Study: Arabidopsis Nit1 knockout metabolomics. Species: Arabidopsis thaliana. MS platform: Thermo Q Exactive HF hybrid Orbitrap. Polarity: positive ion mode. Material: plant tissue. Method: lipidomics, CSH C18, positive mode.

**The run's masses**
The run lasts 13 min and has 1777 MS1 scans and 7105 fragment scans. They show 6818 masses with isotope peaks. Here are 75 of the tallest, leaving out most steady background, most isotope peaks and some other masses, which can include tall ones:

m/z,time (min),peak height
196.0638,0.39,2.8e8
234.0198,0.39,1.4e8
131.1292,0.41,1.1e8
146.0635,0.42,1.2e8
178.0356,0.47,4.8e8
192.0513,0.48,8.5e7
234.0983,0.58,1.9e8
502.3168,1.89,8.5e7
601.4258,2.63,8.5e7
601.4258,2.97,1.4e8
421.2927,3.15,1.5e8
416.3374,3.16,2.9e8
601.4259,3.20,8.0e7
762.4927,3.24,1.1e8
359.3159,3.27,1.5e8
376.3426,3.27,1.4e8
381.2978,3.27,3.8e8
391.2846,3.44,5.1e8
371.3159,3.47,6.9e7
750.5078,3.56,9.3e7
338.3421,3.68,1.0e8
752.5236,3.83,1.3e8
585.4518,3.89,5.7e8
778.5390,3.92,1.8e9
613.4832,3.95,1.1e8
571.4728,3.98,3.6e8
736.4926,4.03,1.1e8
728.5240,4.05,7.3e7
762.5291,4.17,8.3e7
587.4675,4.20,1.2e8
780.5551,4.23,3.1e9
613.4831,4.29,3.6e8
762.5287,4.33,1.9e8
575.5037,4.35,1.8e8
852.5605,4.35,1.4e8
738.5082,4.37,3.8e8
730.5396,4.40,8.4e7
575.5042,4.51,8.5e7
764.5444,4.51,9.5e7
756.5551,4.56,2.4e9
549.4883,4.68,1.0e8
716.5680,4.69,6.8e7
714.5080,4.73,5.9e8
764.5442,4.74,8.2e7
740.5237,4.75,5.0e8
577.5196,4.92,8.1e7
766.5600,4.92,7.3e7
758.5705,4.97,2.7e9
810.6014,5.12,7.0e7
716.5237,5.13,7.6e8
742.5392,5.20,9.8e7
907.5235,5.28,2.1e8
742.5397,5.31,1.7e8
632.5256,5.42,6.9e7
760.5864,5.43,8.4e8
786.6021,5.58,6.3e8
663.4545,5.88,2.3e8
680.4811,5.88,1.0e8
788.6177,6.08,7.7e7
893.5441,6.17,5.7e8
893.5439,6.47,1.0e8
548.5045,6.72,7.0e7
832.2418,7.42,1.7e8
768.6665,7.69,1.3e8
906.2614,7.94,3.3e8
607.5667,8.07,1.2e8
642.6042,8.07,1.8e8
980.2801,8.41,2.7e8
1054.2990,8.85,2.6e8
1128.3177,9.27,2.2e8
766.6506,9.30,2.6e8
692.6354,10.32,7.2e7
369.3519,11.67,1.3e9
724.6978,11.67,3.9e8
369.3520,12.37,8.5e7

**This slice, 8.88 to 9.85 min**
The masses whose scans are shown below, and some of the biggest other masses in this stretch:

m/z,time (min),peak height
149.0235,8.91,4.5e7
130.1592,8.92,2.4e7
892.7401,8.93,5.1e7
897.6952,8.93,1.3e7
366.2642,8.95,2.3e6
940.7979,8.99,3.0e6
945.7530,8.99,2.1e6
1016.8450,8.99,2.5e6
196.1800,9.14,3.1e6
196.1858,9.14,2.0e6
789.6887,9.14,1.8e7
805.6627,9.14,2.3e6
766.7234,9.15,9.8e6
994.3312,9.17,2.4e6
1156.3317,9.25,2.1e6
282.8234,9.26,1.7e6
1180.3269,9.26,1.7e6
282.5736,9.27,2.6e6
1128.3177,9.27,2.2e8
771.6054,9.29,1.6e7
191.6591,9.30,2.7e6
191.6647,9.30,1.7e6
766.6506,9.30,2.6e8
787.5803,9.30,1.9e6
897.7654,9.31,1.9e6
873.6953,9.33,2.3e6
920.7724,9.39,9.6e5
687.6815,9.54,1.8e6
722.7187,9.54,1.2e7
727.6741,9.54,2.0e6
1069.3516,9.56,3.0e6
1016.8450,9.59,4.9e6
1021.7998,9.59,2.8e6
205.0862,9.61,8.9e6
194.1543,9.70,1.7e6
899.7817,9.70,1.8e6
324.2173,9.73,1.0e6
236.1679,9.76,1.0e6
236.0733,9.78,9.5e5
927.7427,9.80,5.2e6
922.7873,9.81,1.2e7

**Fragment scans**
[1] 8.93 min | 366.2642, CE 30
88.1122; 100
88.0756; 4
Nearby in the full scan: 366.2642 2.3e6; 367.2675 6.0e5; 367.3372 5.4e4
Tentative composition C21H36NO4+.
Peaks:
88.1122: C5H14N+

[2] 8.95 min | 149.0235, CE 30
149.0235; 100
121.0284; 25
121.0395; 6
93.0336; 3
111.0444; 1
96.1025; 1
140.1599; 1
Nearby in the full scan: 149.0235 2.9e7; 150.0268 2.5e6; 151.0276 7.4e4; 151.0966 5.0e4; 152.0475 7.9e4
The ion is C8H5O3+.
Peaks:
149.0235: C8H5O3+ (precursor)
121.0284: C7H5O2+ (CO lost)
93.0336: C6H5O+ (C2O2 lost)

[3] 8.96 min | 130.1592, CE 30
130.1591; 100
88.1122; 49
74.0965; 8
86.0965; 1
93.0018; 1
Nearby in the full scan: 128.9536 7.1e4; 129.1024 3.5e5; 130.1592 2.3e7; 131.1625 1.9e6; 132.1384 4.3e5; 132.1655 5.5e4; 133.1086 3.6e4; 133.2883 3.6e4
The ion is C8H20N+. Class: Organonitrogen compounds.
Peaks:
130.1591: C8H20N+ (precursor)
88.1122: C5H14N+ (C3H6 lost)
74.0965: C4H12N+ (C4H8 lost)

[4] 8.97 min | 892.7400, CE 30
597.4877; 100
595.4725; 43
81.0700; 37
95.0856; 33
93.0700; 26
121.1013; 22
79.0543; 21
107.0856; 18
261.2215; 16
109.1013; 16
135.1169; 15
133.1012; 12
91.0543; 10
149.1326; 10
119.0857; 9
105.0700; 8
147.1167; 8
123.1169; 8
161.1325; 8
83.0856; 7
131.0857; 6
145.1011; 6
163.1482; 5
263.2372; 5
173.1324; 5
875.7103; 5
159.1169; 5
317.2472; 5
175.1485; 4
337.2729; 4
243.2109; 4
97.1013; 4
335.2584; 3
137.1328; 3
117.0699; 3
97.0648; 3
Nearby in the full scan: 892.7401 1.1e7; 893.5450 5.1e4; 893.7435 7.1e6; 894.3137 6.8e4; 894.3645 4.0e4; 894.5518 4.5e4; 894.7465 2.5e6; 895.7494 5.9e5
[M+NH4]+ of TG 54:8, C57H94O6 (rule-based lipid annotation).
Peaks:
597.4877: C39H65O4+
595.4725: C39H63O4+
317.2472: C21H33O2+
263.2372: C18H31O+
261.2215: C18H29O+
175.1485: C13H19+
173.1324: C13H17+
163.1482: C12H19+
161.1325: C12H17+
159.1169: C12H15+
149.1326: C11H17+
147.1167: C11H15+
145.1011: C11H13+
135.1169: C10H15+
133.1012: C10H13+
131.0857: C10H11+
123.1169: C9H15+
121.1013: C9H13+
119.0857: C9H11+
109.1013: C8H13+
107.0856: C8H11+
105.0700: C8H9+
95.0856: C7H11+
93.0700: C7H9+
91.0543: C7H7+
83.0856: C6H11+
81.0700: C6H9+
79.0543: C6H7+

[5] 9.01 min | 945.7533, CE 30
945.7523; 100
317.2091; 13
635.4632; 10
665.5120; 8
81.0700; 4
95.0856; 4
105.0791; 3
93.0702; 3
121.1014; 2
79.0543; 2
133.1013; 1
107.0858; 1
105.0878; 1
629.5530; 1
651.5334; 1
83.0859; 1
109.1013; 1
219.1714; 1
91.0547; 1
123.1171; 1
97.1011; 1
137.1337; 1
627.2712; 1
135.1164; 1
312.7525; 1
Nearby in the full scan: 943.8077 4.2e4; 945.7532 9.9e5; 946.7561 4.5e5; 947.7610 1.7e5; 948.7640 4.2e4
Tentative composition C59H102NaO7+.
Peaks:
945.7523: C59H102NaO7+ (precursor)
665.5120: C41H70NaO5+
651.5334: C41H72NaO4+
317.2091: C18H30NaO3+
219.1714: C13H24NaO+
135.1164: C10H15+
133.1013: C10H13+
123.1171: C9H15+
121.1014: C9H13+
109.1013: C8H13+
97.1011: C7H13+
95.0856: C7H11+
93.0702: C7H9+
91.0547: C7H7+
83.0859: C6H11+
81.0700: C6H9+
79.0543: C6H7+

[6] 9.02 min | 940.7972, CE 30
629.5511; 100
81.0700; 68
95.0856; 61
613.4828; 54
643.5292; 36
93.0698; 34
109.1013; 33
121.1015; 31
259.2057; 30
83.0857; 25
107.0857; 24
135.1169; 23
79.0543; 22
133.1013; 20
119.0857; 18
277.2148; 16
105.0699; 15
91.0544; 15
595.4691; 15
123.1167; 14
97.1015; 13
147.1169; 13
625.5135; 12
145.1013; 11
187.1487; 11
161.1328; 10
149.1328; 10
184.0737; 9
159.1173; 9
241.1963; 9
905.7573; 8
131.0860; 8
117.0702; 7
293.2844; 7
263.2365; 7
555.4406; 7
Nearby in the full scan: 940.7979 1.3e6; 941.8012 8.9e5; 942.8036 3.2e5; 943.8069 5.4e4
Tentative composition C59H106NO7+.
Peaks:
643.5292: C41H71O5+
629.5511: C41H73O4+
613.4828: C39H65O5+
555.4406: C36H59O4+
293.2844: C20H37O+
263.2365: C18H31O+
259.2057: C18H27O+
241.1963: C18H25+
187.1487: C14H19+
161.1328: C12H17+
159.1173: C12H15+
149.1328: C11H17+
147.1169: C11H15+
145.1013: C11H13+
135.1169: C10H15+
133.1013: C10H13+
131.0860: C10H11+
123.1167: C9H15+
121.1015: C9H13+
119.0857: C9H11+
117.0702: C9H9+
109.1013: C8H13+
107.0857: C8H11+
105.0699: C8H9+
97.1015: C7H13+
95.0856: C7H11+
93.0698: C7H9+
91.0544: C7H7+
83.0857: C6H11+
81.0700: C6H9+
79.0543: C6H7+

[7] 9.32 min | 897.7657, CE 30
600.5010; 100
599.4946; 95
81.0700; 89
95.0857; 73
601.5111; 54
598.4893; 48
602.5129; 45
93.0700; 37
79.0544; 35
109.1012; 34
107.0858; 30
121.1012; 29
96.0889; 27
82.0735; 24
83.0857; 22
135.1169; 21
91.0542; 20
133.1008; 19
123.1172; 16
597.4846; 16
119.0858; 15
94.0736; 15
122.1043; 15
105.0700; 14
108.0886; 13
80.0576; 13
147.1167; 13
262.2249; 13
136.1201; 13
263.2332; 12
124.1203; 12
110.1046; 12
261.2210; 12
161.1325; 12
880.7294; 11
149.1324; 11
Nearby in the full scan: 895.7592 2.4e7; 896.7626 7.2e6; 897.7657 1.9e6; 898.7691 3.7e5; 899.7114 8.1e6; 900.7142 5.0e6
Fragments with one fitting formula: 161.1325 C12H17+, 149.1324 C11H17+, 147.1167 C11H15+, 135.1169 C10H15+, 123.1172 C9H15+, 121.1012 C9H13+, 119.0858 C9H11+, 109.1012 C8H13+, 107.0858 C8H11+, 105.0700 C8H9+, 95.0857 C7H11+, 93.0700 C7H9+, 91.0542 C7H7+, 83.0857 C6H11+, 81.0700 C6H9+, 79.0544 C6H7+. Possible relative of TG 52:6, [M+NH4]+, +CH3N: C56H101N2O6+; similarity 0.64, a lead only.

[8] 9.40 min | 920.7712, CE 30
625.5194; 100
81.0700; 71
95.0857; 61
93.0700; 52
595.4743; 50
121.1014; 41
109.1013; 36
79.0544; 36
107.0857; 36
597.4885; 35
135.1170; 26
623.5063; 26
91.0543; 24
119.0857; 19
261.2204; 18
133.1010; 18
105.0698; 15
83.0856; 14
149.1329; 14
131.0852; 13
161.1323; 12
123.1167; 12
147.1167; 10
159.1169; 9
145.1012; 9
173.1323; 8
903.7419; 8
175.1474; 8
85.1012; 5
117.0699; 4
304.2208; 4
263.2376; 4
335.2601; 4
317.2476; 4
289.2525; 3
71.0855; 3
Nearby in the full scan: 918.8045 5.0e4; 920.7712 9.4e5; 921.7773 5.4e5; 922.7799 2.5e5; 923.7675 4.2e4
Lipid: TG 56:8 (C59H98O6, [M+NH4]+). Sum composition; the individual chains are not resolved.
Peaks:
903.7419: C59H99O6+ (NH3 lost)
625.5194: C41H69O4+
597.4885: C39H65O4+
595.4743: C39H63O4+
175.1474: C13H19+
173.1323: C13H17+
161.1323: C12H17+
159.1169: C12H15+
149.1329: C11H17+
147.1167: C11H15+
145.1012: C11H13+
135.1170: C10H15+
133.1010: C10H13+
131.0852: C10H11+
123.1167: C9H15+
121.1014: C9H13+
119.0857: C9H11+
117.0699: C9H9+
109.1013: C8H13+
107.0857: C8H11+
105.0698: C8H9+
95.0857: C7H11+
93.0700: C7H9+
91.0543: C7H7+
85.1012: C6H13+
83.0856: C6H11+
81.0700: C6H9+
79.0544: C6H7+

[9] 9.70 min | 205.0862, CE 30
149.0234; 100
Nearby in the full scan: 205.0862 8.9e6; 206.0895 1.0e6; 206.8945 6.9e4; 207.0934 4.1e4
The ion is C12H13O3+. May be an in-source fragment.
Peaks:
149.0234: C8H5O3+ (C4H8 lost)

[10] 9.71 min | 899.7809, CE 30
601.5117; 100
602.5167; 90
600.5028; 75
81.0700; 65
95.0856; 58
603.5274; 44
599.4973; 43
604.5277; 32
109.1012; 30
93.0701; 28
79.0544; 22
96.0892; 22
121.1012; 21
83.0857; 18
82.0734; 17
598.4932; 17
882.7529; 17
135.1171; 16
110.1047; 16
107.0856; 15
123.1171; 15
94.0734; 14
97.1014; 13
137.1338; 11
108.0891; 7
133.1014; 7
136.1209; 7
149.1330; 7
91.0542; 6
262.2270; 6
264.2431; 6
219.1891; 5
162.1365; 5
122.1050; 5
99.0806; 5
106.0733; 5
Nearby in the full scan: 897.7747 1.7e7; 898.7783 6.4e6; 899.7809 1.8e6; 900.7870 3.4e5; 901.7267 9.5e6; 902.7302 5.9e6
Tentative composition C56H103N2O6+. This ion alone may not settle the call.
Peaks:
882.7529: C56H100NO6+ (NH3 lost)
602.5167: C38H68NO4+
149.1330: C11H17+
135.1171: C10H15+
133.1014: C10H13+
123.1171: C9H15+
121.1012: C9H13+
109.1012: C8H13+
107.0856: C8H11+
99.0806: C6H11O+
97.1014: C7H13+
95.0856: C7H11+
93.0701: C7H9+
91.0542: C7H7+
83.0857: C6H11+
81.0700: C6H9+
79.0544: C6H7+

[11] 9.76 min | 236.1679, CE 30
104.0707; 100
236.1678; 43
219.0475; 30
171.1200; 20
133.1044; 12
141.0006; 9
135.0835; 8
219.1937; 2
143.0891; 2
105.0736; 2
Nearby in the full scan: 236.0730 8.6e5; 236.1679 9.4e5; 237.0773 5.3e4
Fragments with one fitting formula: 104.0707 C4H10NO2+. Candidate ion formulas, none certain: C11H26NO2S+, score 0.35.

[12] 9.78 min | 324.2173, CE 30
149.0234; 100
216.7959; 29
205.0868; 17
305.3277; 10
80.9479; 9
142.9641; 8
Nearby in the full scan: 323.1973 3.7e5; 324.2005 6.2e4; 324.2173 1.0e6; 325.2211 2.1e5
Likely Dipentyl phthalate, CCCCCOC(=O)c1ccccc1C(=O)OCCCCC or a close isomer (C18H26O4, [M+NH4]+). Class: Benzene and substituted derivatives. This scan alone may not settle the call.
Peaks:
149.0234: C8H5O3+

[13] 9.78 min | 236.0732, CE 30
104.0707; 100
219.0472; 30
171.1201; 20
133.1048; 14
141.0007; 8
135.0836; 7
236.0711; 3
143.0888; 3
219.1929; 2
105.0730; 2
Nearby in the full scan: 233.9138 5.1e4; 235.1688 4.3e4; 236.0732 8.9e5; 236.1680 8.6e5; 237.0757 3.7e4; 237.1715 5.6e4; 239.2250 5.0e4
Mass differences fit NH3 to 219.0472. Fragments with one fitting formula: 104.0707 C4H10NO2+.

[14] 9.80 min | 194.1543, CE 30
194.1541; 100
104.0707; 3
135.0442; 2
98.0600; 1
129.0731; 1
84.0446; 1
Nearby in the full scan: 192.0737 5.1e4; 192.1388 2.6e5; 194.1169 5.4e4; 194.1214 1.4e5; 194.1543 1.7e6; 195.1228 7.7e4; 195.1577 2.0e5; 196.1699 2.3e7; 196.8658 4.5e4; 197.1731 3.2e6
Tentative composition C12H20NO+. This spectrum alone may not be enough to confirm it.

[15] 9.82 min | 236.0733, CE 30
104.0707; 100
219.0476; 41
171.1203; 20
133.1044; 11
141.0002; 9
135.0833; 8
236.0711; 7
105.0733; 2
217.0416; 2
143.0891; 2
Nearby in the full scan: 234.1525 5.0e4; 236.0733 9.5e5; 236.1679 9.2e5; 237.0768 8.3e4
Mass differences fit NH3 to 219.0476. Fragments with one fitting formula: 104.0707 C4H10NO2+.

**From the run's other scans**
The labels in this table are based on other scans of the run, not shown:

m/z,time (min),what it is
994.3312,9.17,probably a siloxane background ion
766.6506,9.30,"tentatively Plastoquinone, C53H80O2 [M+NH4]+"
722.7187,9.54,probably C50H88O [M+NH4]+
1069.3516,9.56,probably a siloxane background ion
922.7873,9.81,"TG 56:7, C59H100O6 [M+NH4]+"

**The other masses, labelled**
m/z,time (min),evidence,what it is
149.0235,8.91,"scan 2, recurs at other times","C8H5O3+ (perhaps background, or a peak's tail)"
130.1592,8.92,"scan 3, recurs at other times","C8H20N+ (perhaps background, or a peak's tail)"
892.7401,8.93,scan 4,"TG 54:8, C57H94O6 [M+NH4]+"
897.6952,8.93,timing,probably [M+Na]+ of the molecule that gives 892.7401 (TG 54:8)
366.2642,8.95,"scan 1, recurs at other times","tentatively C21H36NO4+ (perhaps background, or a peak's tail)"
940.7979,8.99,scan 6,tentatively C59H106NO7+
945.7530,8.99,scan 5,tentatively C59H102NaO7+
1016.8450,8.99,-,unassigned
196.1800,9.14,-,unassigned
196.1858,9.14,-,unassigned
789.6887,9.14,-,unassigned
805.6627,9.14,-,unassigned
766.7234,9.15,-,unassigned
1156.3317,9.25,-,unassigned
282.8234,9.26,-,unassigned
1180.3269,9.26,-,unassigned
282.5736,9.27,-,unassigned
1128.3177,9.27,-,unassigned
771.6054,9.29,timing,probably [M+Na]+ of the molecule that gives 766.6506 (tentatively Plastoquinone)
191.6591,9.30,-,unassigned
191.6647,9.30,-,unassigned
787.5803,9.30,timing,probably [M+K]+ of the molecule that gives 766.6506 (tentatively Plastoquinone)
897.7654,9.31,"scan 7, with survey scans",probably an isotope peak of 894.7557
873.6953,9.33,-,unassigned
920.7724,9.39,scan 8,"TG 56:8, C59H98O6 [M+NH4]+"
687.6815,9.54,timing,probably [M+H-H2O]+ of the molecule that gives 722.7187 (C50H88O)
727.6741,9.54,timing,probably [M+Na]+ of the molecule that gives 722.7187 (C50H88O)
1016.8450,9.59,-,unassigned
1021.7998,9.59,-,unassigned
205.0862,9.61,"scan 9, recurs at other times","C12H13O3+ (perhaps background, or a peak's tail)"
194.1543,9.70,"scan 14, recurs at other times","tentatively C12H20NO+ (perhaps background, or a peak's tail)"
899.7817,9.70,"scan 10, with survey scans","probably an isotope peak of 896.7715, and not the ion that its scan alone suggests"
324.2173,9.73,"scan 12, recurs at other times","likely Dipentyl phthalate or an isomer, C18H26O4 [M+NH4]+, usually a lab contaminant (perhaps background, or a peak's tail)"
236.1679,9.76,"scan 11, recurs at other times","unassigned (perhaps background, or a peak's tail)"
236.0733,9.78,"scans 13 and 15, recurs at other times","unassigned (perhaps background, or a peak's tail)"
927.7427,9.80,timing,probably [M+Na]+ of the molecule that gives 922.7873 (TG 56:7)

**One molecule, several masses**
- At 8.93 min, 2 masses probably come from one molecule, TG 54:8 (C57H94O6): 892.7401 [M+NH4]+ and 897.6952 [M+Na]+.
- At 9.30 min, 3 masses probably come from one molecule, tentatively Plastoquinone (C53H80O2): 766.6506 [M+NH4]+, 771.6054 [M+Na]+ and 787.5803 [M+K]+.
- At 9.54 min, 3 masses probably come from one molecule, C50H88O: 722.7187 [M+NH4]+, 727.6741 [M+Na]+ and 687.6815 [M+H-H2O]+.
- At 9.81 min, 2 masses probably come from one molecule, TG 56:7 (C59H100O6): 922.7873 [M+NH4]+ and 927.7427 [M+Na]+.